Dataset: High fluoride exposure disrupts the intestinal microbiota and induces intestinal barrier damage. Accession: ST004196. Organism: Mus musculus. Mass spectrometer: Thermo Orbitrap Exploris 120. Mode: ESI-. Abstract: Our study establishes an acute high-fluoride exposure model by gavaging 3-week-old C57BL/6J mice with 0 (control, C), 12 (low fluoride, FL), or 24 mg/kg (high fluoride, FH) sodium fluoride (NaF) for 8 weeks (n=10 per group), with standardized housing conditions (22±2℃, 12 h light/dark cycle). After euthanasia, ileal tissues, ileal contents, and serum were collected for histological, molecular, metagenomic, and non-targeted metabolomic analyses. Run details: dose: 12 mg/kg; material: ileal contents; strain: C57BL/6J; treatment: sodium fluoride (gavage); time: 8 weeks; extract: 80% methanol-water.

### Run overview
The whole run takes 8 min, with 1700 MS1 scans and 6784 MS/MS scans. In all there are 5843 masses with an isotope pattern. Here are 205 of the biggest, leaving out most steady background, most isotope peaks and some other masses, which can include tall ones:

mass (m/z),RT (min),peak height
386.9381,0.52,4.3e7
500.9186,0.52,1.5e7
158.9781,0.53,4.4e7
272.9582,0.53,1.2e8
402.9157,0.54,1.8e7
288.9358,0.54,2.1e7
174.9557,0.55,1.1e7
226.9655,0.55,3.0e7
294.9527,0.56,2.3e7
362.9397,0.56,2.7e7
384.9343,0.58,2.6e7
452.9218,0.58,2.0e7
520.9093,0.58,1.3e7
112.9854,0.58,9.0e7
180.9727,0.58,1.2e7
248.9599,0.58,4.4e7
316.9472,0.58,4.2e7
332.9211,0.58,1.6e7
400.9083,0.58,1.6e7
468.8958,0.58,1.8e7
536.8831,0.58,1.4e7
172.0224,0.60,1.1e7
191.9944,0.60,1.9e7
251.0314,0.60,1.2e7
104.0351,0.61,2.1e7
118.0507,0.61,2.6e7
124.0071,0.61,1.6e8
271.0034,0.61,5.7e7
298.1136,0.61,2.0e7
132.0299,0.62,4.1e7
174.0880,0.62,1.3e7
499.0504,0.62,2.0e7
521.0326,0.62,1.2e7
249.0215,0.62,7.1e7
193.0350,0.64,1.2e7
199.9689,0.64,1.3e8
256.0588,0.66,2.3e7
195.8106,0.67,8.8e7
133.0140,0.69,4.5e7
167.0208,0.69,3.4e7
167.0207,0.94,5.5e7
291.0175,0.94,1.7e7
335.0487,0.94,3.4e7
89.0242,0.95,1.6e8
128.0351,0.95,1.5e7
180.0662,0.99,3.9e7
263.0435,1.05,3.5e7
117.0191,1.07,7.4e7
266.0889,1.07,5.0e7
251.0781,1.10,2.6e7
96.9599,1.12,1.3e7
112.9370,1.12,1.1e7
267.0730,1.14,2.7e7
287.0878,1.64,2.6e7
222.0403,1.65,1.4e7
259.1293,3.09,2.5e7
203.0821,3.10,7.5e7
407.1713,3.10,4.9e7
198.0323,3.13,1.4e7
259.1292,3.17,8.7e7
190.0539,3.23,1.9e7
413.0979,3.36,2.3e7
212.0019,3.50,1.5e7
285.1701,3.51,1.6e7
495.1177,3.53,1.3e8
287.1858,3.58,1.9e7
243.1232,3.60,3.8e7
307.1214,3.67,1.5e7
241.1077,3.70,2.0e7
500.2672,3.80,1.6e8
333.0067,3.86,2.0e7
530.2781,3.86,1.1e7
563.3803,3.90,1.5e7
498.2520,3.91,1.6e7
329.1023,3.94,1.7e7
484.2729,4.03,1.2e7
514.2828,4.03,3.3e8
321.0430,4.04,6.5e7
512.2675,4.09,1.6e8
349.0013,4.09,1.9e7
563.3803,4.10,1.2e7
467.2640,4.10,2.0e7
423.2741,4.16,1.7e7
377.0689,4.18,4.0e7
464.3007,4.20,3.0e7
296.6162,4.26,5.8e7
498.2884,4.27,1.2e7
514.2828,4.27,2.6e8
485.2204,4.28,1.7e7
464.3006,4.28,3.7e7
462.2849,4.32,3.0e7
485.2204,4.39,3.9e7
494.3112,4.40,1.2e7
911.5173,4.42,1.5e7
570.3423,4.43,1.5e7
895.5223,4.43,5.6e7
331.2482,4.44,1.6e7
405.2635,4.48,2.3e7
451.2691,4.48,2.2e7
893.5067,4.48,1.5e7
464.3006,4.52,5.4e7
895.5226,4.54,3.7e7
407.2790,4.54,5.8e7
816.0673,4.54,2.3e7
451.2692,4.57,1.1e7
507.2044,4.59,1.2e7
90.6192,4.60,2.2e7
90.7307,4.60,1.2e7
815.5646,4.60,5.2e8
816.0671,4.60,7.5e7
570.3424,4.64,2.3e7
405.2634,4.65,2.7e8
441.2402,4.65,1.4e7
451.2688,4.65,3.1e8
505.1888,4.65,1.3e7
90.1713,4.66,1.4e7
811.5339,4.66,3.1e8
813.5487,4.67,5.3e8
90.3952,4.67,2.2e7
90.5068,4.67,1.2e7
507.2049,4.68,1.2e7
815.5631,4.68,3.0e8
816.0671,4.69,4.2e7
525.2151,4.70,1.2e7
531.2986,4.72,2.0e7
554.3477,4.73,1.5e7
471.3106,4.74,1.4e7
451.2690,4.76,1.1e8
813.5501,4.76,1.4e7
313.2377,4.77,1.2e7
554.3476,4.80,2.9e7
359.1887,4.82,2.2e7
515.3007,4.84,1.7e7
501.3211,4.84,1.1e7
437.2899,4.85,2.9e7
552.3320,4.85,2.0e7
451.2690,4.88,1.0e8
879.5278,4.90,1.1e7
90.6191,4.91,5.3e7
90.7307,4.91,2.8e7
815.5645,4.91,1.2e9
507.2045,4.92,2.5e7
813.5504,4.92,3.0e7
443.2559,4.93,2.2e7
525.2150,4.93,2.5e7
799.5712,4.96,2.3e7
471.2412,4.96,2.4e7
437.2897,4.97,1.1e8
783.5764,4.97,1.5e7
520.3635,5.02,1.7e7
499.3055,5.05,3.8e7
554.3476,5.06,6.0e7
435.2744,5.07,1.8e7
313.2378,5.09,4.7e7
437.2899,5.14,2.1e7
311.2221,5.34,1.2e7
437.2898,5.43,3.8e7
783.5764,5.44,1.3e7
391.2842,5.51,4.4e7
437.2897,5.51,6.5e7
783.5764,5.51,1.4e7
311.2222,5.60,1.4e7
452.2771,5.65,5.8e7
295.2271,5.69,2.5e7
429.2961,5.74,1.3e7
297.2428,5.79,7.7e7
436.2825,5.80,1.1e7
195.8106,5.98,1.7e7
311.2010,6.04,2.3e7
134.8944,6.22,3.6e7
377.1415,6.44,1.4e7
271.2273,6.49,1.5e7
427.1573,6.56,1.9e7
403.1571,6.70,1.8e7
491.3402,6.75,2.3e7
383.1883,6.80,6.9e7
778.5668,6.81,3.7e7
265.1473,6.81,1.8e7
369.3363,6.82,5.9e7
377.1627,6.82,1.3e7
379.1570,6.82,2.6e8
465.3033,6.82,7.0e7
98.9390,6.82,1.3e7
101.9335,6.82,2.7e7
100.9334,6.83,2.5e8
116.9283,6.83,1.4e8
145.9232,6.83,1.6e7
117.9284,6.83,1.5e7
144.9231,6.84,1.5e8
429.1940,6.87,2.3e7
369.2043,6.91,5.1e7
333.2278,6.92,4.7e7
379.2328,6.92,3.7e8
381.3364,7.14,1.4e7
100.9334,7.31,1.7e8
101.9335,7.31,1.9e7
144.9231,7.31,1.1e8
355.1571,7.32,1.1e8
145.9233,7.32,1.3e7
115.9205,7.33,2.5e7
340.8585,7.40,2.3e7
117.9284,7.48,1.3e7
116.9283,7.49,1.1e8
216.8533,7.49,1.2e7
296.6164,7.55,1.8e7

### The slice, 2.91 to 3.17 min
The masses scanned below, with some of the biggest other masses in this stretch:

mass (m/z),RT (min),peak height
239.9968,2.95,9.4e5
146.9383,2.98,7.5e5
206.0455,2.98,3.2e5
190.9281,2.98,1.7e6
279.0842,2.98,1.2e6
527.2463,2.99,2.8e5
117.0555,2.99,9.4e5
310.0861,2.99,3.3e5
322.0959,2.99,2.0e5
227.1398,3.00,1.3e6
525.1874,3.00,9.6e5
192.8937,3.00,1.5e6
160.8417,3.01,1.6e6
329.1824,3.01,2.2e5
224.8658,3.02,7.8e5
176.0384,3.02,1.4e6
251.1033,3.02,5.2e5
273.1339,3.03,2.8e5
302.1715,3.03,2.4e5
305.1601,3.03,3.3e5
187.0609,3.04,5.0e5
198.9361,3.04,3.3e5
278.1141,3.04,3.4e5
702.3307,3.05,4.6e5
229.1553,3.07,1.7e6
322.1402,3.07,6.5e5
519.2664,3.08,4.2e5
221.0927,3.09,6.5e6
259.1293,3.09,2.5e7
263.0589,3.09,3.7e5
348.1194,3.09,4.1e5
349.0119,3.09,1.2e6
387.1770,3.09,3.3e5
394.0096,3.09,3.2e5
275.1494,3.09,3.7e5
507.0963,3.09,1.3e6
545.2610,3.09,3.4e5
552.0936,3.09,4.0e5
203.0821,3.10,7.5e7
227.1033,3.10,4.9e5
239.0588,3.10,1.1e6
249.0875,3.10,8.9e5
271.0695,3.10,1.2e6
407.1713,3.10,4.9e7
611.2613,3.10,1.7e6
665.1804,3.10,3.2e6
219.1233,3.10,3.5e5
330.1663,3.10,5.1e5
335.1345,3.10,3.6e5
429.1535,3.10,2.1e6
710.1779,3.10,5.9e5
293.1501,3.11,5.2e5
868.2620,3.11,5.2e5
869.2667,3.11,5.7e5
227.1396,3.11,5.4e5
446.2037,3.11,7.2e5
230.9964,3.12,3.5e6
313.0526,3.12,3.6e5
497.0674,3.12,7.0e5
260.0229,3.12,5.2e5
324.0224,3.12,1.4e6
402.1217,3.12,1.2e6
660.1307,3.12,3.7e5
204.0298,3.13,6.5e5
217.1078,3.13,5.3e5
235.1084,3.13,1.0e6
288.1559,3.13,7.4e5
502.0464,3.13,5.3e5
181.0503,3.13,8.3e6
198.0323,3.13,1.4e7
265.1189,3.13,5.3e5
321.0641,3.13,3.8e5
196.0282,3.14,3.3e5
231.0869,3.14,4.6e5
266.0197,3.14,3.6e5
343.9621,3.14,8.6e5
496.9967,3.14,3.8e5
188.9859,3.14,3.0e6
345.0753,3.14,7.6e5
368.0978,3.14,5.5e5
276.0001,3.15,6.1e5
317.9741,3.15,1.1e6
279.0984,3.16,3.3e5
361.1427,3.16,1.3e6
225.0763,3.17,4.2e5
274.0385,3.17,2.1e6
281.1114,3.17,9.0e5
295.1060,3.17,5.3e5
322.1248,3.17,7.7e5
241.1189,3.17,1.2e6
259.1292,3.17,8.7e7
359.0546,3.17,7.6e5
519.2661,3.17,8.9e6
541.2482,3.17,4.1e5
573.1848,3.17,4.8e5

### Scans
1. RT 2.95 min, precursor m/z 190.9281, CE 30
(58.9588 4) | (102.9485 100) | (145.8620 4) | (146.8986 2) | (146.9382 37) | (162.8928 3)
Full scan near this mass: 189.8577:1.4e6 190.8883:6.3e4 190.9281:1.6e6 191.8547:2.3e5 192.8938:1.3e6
Reads as inorganic or metal-containing ion.

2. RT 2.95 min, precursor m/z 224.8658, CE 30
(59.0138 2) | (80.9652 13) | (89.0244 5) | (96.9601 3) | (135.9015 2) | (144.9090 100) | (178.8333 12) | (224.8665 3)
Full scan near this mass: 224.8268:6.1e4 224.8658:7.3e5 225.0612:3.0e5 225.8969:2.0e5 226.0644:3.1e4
Reads as inorganic or metal-containing ion.

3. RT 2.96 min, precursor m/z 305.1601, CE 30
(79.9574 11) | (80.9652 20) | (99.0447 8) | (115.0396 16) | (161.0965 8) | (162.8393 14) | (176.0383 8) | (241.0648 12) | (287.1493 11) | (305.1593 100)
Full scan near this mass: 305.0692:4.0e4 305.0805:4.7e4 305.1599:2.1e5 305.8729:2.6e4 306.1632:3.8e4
Tentative composition C14H25O7-. A better scan would help confirm this.

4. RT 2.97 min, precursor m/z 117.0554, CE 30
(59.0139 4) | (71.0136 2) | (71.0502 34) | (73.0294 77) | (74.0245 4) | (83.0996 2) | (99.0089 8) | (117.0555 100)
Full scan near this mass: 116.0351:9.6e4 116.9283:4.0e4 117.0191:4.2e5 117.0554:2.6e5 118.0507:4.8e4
Composition C5H9O3-; not identified further.
Peak formulas, by exact mass:
- 59.0139 = C2H3O2- (loss of C3H6O)
- 71.0502 = C4H7O- (loss of CH2O2)
- 73.0294 = C3H5O2- (loss of C2H4O)
- 117.0555 = precursor

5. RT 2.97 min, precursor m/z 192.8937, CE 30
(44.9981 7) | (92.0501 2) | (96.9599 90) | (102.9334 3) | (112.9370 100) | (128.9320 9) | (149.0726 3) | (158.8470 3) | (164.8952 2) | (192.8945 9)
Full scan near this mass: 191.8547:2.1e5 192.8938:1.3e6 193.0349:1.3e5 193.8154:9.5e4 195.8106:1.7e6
Reads as inorganic or metal-containing ion.

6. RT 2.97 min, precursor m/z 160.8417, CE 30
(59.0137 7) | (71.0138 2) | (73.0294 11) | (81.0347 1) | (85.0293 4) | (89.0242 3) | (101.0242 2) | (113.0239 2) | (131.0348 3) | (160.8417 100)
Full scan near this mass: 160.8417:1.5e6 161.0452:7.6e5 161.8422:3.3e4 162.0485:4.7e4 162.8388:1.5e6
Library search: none. No formula scored well.

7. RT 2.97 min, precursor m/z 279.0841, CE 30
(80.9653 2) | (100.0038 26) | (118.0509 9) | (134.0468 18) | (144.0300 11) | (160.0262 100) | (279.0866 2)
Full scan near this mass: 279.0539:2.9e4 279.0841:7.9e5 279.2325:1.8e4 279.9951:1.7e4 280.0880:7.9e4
[M-H]- of C10H12N6O4; best candidate, uncertain: 3-hydroxy-2-(7H-purin-6-ylcarbamoylamino)butanoic acid, CC(O)C(NC(=O)Nc1ncnc2nc[nH]c12)C(=O)O. Likely class: Carboxylic acids and derivatives.
Peak formulas, by exact mass:
- 100.0038 = C3H2NO3-
- 118.0509 = C4H8NO3-
- 134.0468 = C5H4N5-
- 144.0300 = C5H6NO4-
- 279.0866 = precursor
Structure candidates for C10H12N6O4 [M-H]-, most likely first:
- 3-hydroxy-2-(7H-purin-6-ylcarbamoylamino)butanoic acid, CC(O)C(NC(=O)Nc1ncnc2nc[nH]c12)C(=O)O 53%
- CC(O)C(NC(=O)Nc1ncnc2[nH]ncc12)C(=O)O 5%
- none of these 42%

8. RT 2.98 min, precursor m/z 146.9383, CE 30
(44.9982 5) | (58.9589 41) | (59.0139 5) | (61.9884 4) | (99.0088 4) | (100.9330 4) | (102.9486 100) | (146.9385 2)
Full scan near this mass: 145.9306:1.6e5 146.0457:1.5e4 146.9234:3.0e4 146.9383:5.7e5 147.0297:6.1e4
Probably not a sample metabolite as such: iron adduct ion, FeC2H3O4-.

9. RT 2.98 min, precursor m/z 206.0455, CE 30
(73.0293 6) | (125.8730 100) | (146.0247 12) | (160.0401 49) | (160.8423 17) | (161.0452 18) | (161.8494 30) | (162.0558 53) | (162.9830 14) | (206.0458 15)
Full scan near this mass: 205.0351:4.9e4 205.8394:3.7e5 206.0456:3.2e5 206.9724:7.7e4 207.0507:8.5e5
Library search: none. No formula scored well. Mass differences fit CO2 to 162.0558, CH2O2 to 160.0401. The spectrum may be mixed.

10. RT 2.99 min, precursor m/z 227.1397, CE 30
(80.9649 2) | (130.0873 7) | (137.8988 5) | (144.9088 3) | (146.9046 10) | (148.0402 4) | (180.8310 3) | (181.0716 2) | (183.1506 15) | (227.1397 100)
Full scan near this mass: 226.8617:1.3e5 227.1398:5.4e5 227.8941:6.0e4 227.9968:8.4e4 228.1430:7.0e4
Tentatively Pro-ile, CCC(C)C(NC(=O)C1CCCN1)C(=O)O or a related isomer (C11H20N2O3, [M-H]-).

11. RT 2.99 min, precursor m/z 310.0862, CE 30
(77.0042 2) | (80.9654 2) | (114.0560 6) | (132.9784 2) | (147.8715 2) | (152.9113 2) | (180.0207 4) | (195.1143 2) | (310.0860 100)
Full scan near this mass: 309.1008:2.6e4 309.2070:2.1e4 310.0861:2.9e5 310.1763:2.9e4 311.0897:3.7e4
[M-H]- of C13H17N3O4S; best candidate, uncertain: NC(Cc1c[nH]c2ccccc12)C(=O)NCCS(=O)(=O)O. Likely class: Carboxylic acids and derivatives. A better scan would help confirm this.
Peak formulas, by exact mass:
- 80.9654 = HO3S-
- 114.0560 = C5H8NO2-
- 195.1143 = C10H15N2O2-
- 310.0860 = precursor
Structure candidates for C13H17N3O4S [M-H]-, most likely first:
- NC(Cc1c[nH]c2ccccc12)C(=O)NCCS(=O)(=O)O 51%
- none of these 49%

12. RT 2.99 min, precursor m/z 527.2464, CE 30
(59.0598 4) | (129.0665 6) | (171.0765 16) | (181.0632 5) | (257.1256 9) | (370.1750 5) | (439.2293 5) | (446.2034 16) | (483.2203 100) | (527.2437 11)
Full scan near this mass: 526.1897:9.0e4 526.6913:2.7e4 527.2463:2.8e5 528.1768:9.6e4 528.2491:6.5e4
Likely formula C22H36N6O9 ([M-H]-, ion C22H35N6O9-). Likely class: Polypeptides.
Peak formulas, by exact mass:
- 129.0665 = C5H9N2O2-
- 171.0765 = C7H11N2O3-
- 257.1256 = C10H17N4O4-
- 439.2293 = C19H31N6O6- (loss of C3H4O3)
- 446.2034 = C21H28N5O6-
- 483.2203 = C20H31N6O8- (loss of C2H4O)
- 527.2437 = precursor

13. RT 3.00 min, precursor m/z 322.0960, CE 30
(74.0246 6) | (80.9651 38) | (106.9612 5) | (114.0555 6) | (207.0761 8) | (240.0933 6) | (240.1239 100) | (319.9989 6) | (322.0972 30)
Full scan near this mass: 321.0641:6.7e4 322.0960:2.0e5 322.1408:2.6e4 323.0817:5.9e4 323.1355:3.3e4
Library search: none. Formula candidates: C12H20NO7S- 0.53. Top candidate: [M-H]- of C12H21NO7S. Under C12H20NO7S-: fragment formulas: 240.1239 C12H18NO4-, 114.0555 C5H8NO2-, 80.9651 HO3S-, 74.0246 C2H4NO2-.

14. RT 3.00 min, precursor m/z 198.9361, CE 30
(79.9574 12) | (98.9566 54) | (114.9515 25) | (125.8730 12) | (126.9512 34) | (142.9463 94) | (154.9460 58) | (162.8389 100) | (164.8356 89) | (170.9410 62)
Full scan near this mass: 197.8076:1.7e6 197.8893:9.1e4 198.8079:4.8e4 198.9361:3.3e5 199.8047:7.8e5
Reads as inorganic or metal-containing ion.

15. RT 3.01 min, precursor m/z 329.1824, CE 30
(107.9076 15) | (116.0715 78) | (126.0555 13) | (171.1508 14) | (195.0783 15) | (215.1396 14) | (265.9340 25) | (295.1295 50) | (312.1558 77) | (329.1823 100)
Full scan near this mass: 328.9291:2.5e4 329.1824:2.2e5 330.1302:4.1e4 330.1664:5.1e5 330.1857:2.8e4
Likely formula C14H26N4O5 ([M-H]-, ion C14H25N4O5-).
Peak formulas, by exact mass:
- 116.0715 = C5H10NO2-
- 126.0555 = C6H8NO2-
- 171.1508 = C9H19N2O-
- 215.1396 = C10H19N2O3-
- 312.1558 = C14H22N3O5- (loss of NH3)
- 329.1823 = precursor
Structure candidates for C14H26N4O5 [M-H]-, most likely first:
- Asn-Val-Val, CC(C)C(NC(=O)C(NC(=O)C(N)CC(N)=O)C(C)C)C(=O)O 48%
- none of these 52%

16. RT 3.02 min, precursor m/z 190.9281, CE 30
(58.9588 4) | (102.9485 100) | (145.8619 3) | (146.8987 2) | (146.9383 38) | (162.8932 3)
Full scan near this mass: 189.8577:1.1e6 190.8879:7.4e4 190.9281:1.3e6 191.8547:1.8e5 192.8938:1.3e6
Reads as inorganic or metal-containing ion.

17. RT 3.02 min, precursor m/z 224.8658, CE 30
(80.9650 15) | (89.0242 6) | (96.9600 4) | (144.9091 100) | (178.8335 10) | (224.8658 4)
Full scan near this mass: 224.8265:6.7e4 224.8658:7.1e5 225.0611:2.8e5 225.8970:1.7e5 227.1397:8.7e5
Reads as inorganic or metal-containing ion.

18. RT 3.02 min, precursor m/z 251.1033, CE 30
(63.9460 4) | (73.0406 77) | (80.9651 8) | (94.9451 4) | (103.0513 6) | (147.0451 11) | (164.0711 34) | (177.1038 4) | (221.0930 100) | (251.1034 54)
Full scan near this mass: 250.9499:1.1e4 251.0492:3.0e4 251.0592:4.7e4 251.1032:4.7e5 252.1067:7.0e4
[M-H]- of C12H16N2O4; probably Ser-phe, NC(CO)C(=O)NC(Cc1ccccc1)C(=O)O or a near isomer.
Peak formulas, by exact mass:
- 73.0406 = C2H5N2O-
- 103.0513 = C3H7N2O2-
- 147.0451 = C9H7O2-
- 164.0711 = C9H10NO2- (loss of C3H5NO2)
- 177.1038 = C10H13N2O- (loss of C2H2O3)
- 221.0930 = C11H13N2O3- (loss of CH2O)
- 251.1034 = precursor

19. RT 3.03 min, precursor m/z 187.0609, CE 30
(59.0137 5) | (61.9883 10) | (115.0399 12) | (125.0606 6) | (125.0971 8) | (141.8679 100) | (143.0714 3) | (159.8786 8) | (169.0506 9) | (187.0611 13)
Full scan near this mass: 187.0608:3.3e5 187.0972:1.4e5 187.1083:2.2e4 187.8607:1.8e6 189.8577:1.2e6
Likely formula C8H12O5 ([M-H]-, ion C8H11O5-). Some main peaks are unassigned, so the spectrum may be mixed. The spectrum may be mixed.

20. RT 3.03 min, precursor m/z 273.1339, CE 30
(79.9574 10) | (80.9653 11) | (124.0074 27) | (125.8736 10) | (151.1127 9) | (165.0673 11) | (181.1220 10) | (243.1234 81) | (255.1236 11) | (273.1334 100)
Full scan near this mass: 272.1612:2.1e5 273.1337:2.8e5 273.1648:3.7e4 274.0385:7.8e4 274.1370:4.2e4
Tentative composition C13H21O6-.
Peak formulas, by exact mass:
- 151.1127 = C10H15O-
- 243.1234 = C12H19O5- (loss of CH2O)
- 255.1236 = C13H19O5- (loss of H2O)
- 273.1334 = precursor

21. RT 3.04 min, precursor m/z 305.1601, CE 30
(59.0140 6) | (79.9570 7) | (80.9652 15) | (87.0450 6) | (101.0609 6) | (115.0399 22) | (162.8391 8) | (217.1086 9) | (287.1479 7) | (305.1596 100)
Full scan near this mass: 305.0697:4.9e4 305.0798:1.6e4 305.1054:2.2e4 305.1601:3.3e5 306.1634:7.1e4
Tentative composition C14H25O7-.
Peak formulas, by exact mass:
- 59.0140 = C2H3O2-
- 87.0450 = C4H7O2-
- 101.0609 = C5H9O2-
- 115.0399 = C5H7O3-
- 217.1086 = C10H17O5- (loss of C4H8O2)
- 305.1596 = precursor

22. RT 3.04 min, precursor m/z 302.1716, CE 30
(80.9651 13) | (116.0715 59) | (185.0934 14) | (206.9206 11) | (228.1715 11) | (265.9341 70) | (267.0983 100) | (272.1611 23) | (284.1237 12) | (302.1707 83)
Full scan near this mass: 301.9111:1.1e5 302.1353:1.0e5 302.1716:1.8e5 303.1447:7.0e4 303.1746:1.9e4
Tentative composition C13H24N3O5-. Some main peaks are unassigned, so the spectrum may be mixed. The spectrum may be mixed.

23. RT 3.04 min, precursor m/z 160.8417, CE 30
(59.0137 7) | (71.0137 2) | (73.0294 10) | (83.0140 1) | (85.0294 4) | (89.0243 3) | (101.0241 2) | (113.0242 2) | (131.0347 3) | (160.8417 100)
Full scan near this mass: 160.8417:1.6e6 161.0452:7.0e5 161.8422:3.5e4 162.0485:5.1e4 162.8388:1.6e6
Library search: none. No formula scored well.

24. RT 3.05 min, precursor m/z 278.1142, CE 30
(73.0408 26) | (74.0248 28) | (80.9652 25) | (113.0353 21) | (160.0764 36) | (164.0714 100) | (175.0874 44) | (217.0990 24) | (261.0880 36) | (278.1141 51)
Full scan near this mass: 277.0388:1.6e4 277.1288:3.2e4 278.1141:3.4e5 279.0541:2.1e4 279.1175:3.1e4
Composition C13H16N3O4-; not identified further. Likely class: Carboxylic acids and derivatives.
Peak formulas, by exact mass:
- 73.0408 = C2H5N2O-
- 74.0248 = C2H4NO2-
- 113.0353 = C4H5N2O2-
- 160.0764 = C10H10NO-
- 164.0714 = C9H10NO2-
- 175.0874 = C10H11N2O-
- 261.0880 = C13H13N2O4- (loss of NH3)
- 278.1141 = precursor

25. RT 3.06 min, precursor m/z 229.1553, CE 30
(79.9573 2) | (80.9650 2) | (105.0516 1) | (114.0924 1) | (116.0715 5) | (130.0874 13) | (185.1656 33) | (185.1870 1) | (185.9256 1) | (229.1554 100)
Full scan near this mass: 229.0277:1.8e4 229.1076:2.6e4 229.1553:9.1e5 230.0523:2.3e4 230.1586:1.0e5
Likely formula C11H22N2O3 ([M-H]-, ion C11H21N2O3-). Likely class: Carboxylic acids and derivatives.
Peak formulas, by exact mass:
- 116.0715 = C5H10NO2-
- 130.0874 = C6H12NO2- (loss of C5H9NO)
- 185.1656 = C10H21N2O- (loss of CO2)
- 229.1554 = precursor
Structure candidates for C11H22N2O3 [M-H]-, most likely first:
- Valylleucine, CC(C)CC(NC(=O)C(N)C(C)C)C(=O)O 24%
- ValylIsoleucine, CCC(C)C(NC(=O)C(N)C(C)C)C(=O)O 15%
- Leucylvaline, CC(C)CC(N)C(=O)NC(C(=O)O)C(C)C 3%
- none of these 58%

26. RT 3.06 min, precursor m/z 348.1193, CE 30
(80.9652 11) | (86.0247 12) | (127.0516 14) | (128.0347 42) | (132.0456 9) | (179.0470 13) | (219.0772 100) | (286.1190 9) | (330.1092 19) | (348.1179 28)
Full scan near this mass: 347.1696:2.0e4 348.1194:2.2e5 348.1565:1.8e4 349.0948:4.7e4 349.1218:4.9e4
Composition C16H18N3O6-; not identified further.
Peak formulas, by exact mass:
- 86.0247 = C3H4NO2-
- 127.0516 = C5H7N2O2-
- 128.0347 = C5H6NO3-
- 132.0456 = C8H6NO-
- 219.0772 = C11H11N2O3-
- 286.1190 = C15H16N3O3- (loss of CH2O3)
- 330.1092 = C16H16N3O5- (loss of H2O)
- 348.1179 = precursor

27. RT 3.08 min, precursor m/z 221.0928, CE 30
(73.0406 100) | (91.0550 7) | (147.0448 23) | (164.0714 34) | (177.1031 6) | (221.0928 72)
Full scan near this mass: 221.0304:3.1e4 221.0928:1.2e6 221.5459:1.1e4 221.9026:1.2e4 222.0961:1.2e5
Composition C11H13N2O3-; not identified further. Likely class: Carboxylic acids and derivatives.
Peak formulas, by exact mass:
- 73.0406 = C2H5N2O-
- 91.0550 = C7H7-
- 147.0448 = C9H7O2- (loss of C2H6N2O)
- 164.0714 = C9H10NO2- (loss of C2H3NO)
- 177.1031 = C10H13N2O- (loss of CO2)
- 221.0928 = precursor

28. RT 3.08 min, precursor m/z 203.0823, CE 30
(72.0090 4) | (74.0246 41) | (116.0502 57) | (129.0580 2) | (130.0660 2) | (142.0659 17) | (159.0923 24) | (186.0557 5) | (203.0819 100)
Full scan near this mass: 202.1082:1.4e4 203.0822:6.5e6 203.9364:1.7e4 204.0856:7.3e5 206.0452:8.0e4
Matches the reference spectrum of Tryptophan. Formula C11H12N2O2, ion [M-H]-, structure NC(Cc1c[nH]c2ccccc12)C(=O)O. Compound class: Indoles and derivatives.
Peak formulas, by exact mass:
- 72.0090 = C2H2NO2-
- 74.0246 = C2H4NO2- glycinate
- 116.0502 = C8H6N- from *c1c[nH]c2ccccc12
- 142.0659 = C10H8N- (loss of CH3NO2)
- 159.0923 = C10H11N2- (loss of CO2)
- 186.0557 = C11H8NO2- (loss of NH3)
- 203.0819 = precursor

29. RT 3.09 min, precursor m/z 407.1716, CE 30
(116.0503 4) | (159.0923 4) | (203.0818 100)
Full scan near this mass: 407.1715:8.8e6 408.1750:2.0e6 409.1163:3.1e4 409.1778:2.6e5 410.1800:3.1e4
Appears at about the same time as scan 28, and together they fit one molecule, C11H12N2O2, as [M-H]- there and [2M-H]- here. So this ion is probably C22H23N4O4-.
Peak formulas, by exact mass:
- 116.0503 = C8H6N-
- 159.0923 = C10H11N2-
- 203.0818 = C11H11N2O2-

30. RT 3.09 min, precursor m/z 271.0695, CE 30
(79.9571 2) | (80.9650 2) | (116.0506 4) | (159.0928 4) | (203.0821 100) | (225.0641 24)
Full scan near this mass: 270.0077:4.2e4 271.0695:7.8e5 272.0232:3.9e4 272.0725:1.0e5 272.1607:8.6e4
Appears at about the same time as scan 28, and together they fit one molecule, C11H12N2O2, as [M-H]- there and [M-H+HCOONa]- here. That would make the ion C12H12N2NaO4-.
Peak formulas, by exact mass:
- 203.0821 = C11H11N2O2- (loss of CHNaO2)
- 225.0641 = C11H10N2NaO2- (loss of CH2O2)

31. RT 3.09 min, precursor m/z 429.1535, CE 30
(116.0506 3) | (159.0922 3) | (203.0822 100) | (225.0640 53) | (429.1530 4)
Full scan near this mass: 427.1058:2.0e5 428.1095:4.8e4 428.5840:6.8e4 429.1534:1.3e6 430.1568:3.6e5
Elutes with scan 28, and the two masses fit one molecule, C11H12N2O2, as [M-H]- there and [2M+Na-2H]- here. So this ion is probably C22H22N4NaO4-.
Peak formulas, by exact mass:
- 203.0822 = C11H11N2O2-
- 225.0640 = C11H10N2NaO2-
- 429.1530 = precursor

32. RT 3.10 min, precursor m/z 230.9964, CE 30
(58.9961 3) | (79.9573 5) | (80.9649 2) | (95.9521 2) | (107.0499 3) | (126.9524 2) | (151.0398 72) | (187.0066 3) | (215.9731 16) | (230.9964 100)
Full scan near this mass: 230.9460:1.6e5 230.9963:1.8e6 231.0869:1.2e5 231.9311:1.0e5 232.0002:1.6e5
Likely formula C8H8O6S ([M-H]-, ion C8H7O6S-).
Peak formulas, by exact mass:
- 58.9961 = C2H3S-
- 107.0499 = C7H7O-
- 151.0398 = C8H7O3- (loss of SO3)
- 187.0066 = C7H7O4S- (loss of CO2)
- 215.9731 = C7H4O6S-•
- 230.9964 = precursor
Structure candidates for C8H8O6S [M-H]-, most likely first:
- 2-[4-(sulfooxy)phenyl]acetic acid, O=C(O)Cc1ccc(OS(=O)(=O)O)cc1 35%
- 3-Hydroxyphenylaceitic acid sulfate, O=C(O)Cc1cccc(OS(=O)(=O)O)c1 4%
- none of these 61%

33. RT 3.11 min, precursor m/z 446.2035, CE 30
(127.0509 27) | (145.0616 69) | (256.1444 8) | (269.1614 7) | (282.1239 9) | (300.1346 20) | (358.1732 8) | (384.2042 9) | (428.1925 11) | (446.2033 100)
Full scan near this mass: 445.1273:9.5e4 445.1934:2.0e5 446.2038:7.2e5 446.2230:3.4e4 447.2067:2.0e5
Composition C21H28N5O6-; not identified further. Likely class: Carboxylic acids and derivatives.
Peak formulas, by exact mass:
- 127.0509 = C5H7N2O2-
- 145.0616 = C5H9N2O3-
- 256.1444 = C15H18N3O-
- 269.1614 = C12H21N4O3-
- 282.1239 = C16H16N3O2-
- 300.1346 = C16H18N3O3-
- 358.1732 = C14H24N5O6- (loss of C7H4)
- 384.2042 = C20H26N5O3- (loss of CH2O3)
- 428.1925 = C21H26N5O5- (loss of H2O)
- 446.2033 = precursor

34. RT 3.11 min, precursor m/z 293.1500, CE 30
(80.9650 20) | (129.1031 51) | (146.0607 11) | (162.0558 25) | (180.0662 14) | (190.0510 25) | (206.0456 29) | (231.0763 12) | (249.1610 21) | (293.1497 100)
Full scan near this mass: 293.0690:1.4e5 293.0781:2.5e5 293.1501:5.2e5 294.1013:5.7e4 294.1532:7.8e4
Likely formula C15H22N2O4 ([M-H]-, ion C15H21N2O4-). Likely class: Carboxylic acids and derivatives.
Peak formulas, by exact mass:
- 129.1031 = C6H13N2O-
- 146.0607 = C9H8NO-
- 162.0558 = C9H8NO2-
- 180.0662 = C9H10NO3-
- 190.0510 = C10H8NO3-
- 206.0456 = C10H8NO4- (loss of C5H13N)
- 231.0763 = C12H11N2O3-
- 249.1610 = C14H21N2O2- (loss of CO2)
- 293.1497 = precursor
Structure candidates for C15H22N2O4 [M-H]-, most likely first:
- 2-(6-aminohexanoylamino)-3-(4-hydroxyphenyl)propanoic acid, NCCCCCC(=O)NC(Cc1ccc(O)cc1)C(=O)O 7%
- H-Leu-Tyr-OH, CC(C)CC(N)C(=O)NC(Cc1ccc(O)cc1)C(=O)O 6%
- none of these 87%

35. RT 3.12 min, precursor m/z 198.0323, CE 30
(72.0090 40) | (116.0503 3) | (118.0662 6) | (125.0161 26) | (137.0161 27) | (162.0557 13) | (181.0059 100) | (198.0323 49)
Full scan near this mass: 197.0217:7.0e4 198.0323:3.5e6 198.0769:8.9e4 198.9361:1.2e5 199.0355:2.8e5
Composition C9H9ClNO2-; not identified further. Likely class: Carboxylic acids and derivatives.
Peak formulas, by exact mass:
- 72.0090 = C2H2NO2-
- 118.0662 = C8H8N- (loss of CHClO2)
- 125.0161 = C7H6Cl- (loss of C2H3NO2)
- 137.0161 = C8H6Cl- (loss of CH3NO2)
- 162.0557 = C9H8NO2- (loss of HCl)
- 181.0059 = C9H6ClO2- (loss of NH3)
- 198.0323 = precursor

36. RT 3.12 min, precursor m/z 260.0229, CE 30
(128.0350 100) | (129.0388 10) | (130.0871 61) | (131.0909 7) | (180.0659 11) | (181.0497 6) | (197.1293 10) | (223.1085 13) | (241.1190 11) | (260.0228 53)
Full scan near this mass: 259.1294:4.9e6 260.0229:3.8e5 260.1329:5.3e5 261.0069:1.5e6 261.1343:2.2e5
Tentative composition C9H10NO6S-. Another ion of the same compound would help confirm this. The spectrum may be mixed.
Peak formulas, by exact mass:
- 128.0350 = C5H6NO3-
- 180.0659 = C9H10NO3- (loss of SO3)
- 181.0497 = C9H9O4- (loss of HNO2S)
- 260.0228 = precursor

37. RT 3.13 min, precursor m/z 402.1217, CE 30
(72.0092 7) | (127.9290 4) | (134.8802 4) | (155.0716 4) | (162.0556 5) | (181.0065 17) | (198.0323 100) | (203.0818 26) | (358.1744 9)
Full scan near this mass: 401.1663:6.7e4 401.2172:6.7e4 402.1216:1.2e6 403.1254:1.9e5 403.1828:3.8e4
Composition C20H21ClN3O4-; not identified further.
Peak formulas, by exact mass:
- 72.0092 = C2H2NO2-
- 162.0556 = C9H8NO2-
- 181.0065 = C9H6ClO2-
- 198.0323 = C9H9ClNO2-
- 203.0818 = C11H11N2O2-

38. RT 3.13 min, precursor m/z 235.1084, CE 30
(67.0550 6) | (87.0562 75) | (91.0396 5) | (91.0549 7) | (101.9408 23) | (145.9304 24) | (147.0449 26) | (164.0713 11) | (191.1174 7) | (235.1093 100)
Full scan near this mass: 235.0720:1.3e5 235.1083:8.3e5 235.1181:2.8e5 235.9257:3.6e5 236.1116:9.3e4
Composition C12H15N2O3-; not identified further. Likely class: Carboxylic acids and derivatives.
Peak formulas, by exact mass:
- 67.0550 = C5H7-
- 87.0562 = C3H7N2O-
- 91.0396 = C3H7O3-
- 91.0549 = C7H7-
- 147.0449 = C9H7O2- (loss of C3H8N2O)
- 164.0713 = C9H10NO2- (loss of C3H5NO)
- 235.1093 = precursor

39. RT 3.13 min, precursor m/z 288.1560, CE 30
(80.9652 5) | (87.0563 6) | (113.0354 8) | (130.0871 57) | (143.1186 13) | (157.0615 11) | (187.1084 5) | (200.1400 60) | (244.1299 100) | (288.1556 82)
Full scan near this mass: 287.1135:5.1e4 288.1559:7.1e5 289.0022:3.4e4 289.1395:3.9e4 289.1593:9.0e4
Composition C12H22N3O5-; not identified further.
Peak formulas, by exact mass:
- 87.0563 = C3H7N2O-
- 113.0354 = C4H5N2O2-
- 130.0871 = C6H12NO2-
- 143.1186 = C7H15N2O-
- 157.0615 = C6H9N2O3-
- 187.1084 = C8H15N2O3-
- 200.1400 = C9H18N3O2- (loss of C3H4O3)
- 244.1299 = C10H18N3O4- (loss of C2H4O)
- 288.1556 = precursor

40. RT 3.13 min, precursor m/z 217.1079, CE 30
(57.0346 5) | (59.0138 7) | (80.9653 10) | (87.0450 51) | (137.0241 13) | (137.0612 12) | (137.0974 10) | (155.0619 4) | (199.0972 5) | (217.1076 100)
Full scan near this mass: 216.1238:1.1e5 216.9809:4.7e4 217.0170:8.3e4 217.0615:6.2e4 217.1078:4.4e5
Composition C10H17O5-; not identified further.
Peak formulas, by exact mass:
- 57.0346 = C3H5O-
- 59.0138 = C2H3O2-
- 87.0450 = C4H7O2-
- 137.0241 = C7H5O3-
- 137.0612 = C8H9O2-
- 137.0974 = C9H13O- (loss of CH4O4)
- 199.0972 = C10H15O4- (loss of H2O)
- 217.1076 = precursor

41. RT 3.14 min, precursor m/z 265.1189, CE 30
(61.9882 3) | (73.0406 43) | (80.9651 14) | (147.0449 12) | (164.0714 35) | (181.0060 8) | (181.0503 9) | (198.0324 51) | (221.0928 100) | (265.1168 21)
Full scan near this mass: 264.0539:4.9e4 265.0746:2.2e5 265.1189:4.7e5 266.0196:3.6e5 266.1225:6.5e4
H-Thr-Phe-OH, CC(O)C(N)C(=O)NC(Cc1ccccc1)C(=O)O or a close isomer (C13H18N2O4, [M-H]-). Likely class: Carboxylic acids and derivatives.
Peak formulas, by exact mass:
- 73.0406 = C2H5N2O-
- 147.0449 = C9H7O2-
- 164.0714 = C9H10NO2-
- 181.0503 = C9H9O4- (loss of C4H8N2)
- 221.0928 = C11H13N2O3- (loss of C2H4O)
- 265.1168 = precursor

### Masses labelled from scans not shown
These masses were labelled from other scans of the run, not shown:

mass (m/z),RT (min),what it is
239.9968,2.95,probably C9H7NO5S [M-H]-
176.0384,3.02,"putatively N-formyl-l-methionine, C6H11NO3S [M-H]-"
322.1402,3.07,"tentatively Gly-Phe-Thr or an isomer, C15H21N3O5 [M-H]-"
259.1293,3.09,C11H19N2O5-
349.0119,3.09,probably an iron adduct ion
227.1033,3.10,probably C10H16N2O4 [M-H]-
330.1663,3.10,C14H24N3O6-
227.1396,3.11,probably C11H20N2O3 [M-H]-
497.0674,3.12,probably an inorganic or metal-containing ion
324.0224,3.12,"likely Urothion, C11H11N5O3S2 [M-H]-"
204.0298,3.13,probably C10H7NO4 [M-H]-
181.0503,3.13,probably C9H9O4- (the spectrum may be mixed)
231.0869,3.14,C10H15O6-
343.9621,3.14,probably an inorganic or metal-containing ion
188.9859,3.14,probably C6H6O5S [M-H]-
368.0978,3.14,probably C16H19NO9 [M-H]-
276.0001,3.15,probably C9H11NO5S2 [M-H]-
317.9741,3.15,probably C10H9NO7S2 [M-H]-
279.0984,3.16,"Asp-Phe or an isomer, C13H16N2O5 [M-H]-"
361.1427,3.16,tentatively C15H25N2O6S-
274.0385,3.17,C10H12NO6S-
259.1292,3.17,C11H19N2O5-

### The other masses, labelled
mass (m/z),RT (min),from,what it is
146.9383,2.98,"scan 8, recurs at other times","probably an iron adduct ion (perhaps background, or a peak's tail)"
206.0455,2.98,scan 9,unknown
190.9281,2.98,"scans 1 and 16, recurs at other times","probably an inorganic or metal-containing ion (perhaps background, or a peak's tail)"
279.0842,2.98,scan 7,"tentatively 3-hydroxy-2-(7H-purin-6-ylcarbamoylamino)butanoic acid, C10H12N6O4 [M-H]-"
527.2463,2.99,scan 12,probably C22H36N6O9 [M-H]-
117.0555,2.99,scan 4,C5H9O3-
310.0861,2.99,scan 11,"tentatively NC(Cc1c[nH]c2ccccc12)C(=O)NCCS(=O)(=O)O, C13H17N3O4S [M-H]-"
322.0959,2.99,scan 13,unknown
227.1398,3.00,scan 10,"tentatively Pro-ile or an isomer, C11H20N2O3 [M-H]-"
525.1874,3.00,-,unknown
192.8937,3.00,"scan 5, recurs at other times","probably an inorganic or metal-containing ion (perhaps background, or a peak's tail)"
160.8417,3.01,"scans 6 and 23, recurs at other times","unknown (perhaps background, or a peak's tail)"
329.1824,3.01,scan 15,probably C14H26N4O5 [M-H]-
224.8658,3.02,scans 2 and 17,probably an inorganic or metal-containing ion
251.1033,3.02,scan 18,"likely Ser-phe or an isomer, C12H16N2O4 [M-H]-"
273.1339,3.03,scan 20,tentatively C13H21O6-
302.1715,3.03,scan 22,tentatively C13H24N3O5- (the spectrum may be mixed)
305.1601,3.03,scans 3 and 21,tentatively C14H25O7-
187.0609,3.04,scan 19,probably C8H12O5 [M-H]- (the spectrum may be mixed)
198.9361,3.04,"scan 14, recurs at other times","probably an inorganic or metal-containing ion (perhaps background, or a peak's tail)"
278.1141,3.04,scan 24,C13H16N3O4-
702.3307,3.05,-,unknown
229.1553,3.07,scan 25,probably C11H22N2O3 [M-H]-
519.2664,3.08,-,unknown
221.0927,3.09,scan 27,C11H13N2O3-
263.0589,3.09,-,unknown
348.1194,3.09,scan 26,C16H18N3O6-
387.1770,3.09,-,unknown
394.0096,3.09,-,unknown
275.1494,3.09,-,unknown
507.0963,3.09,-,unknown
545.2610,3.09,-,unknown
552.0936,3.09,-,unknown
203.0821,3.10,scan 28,"putatively Tryptophan, C11H12N2O2 [M-H]-"
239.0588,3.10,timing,probably [M+Cl]- of the molecule that gives 203.0821 (putatively Tryptophan)
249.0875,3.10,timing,probably [M+HCOO]- of the molecule that gives 203.0821 (putatively Tryptophan)
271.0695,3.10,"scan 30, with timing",probably [M-H+HCOONa]- of the molecule that gives 203.0821 (putatively Tryptophan)
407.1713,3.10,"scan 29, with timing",probably [2M-H]- of the molecule that gives 203.0821 (putatively Tryptophan)
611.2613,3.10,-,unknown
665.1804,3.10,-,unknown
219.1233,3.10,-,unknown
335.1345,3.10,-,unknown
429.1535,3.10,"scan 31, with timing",probably [2M+Na-2H]- of the molecule that gives 203.0821 (putatively Tryptophan)
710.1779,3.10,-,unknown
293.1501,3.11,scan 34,probably C15H22N2O4 [M-H]-
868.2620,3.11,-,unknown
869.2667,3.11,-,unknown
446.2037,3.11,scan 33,C21H28N5O6-
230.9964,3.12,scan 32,probably C8H8O6S [M-H]-
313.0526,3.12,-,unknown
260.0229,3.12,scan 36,tentatively C9H10NO6S- (the spectrum may be mixed)
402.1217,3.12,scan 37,C20H21ClN3O4-
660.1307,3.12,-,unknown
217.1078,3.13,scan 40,C10H17O5-
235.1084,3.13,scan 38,C12H15N2O3-
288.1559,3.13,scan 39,C12H22N3O5-
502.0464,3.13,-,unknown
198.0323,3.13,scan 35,C9H9ClNO2-
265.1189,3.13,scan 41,"H-Thr-Phe-OH or an isomer, C13H18N2O4 [M-H]-"
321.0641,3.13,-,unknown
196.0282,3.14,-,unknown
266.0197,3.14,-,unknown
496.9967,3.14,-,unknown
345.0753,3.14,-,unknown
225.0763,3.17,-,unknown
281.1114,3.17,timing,probably [M+Na-2H]- of the molecule that gives 259.1292 (C11H20N2O5)
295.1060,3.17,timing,probably [M+Cl]- of the molecule that gives 259.1292 (C11H20N2O5)
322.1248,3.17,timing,probably [M+NO3]- of the molecule that gives 259.1292 (C11H20N2O5)
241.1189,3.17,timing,probably [M-H-H2O]- of the molecule that gives 259.1292 (C11H20N2O5)
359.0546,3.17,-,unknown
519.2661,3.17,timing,probably [2M-H]- of the molecule that gives 259.1292 (C11H20N2O5)
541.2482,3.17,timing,probably [2M+Na-2H]- of the molecule that gives 259.1292 (C11H20N2O5)
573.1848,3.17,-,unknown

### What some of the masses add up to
- At 3.10 min, 6 masses probably come from one molecule, putatively Tryptophan (C11H12N2O2): 203.0821 [M-H]-, 249.0875 [M+HCOO]-, 239.0588 [M+Cl]-, 271.0695 [M-H+HCOONa]-, 407.1713 [2M-H]- and 429.1535 [2M+Na-2H]-.
- At 3.17 min, 7 masses probably come from one molecule, C11H20N2O5: 259.1292 [M-H]-, 295.1060 [M+Cl]-, 322.1248 [M+NO3]-, 281.1114 [M+Na-2H]-, 241.1189 [M-H-H2O]-, 519.2661 [2M-H]- and 541.2482 [2M+Na-2H]-.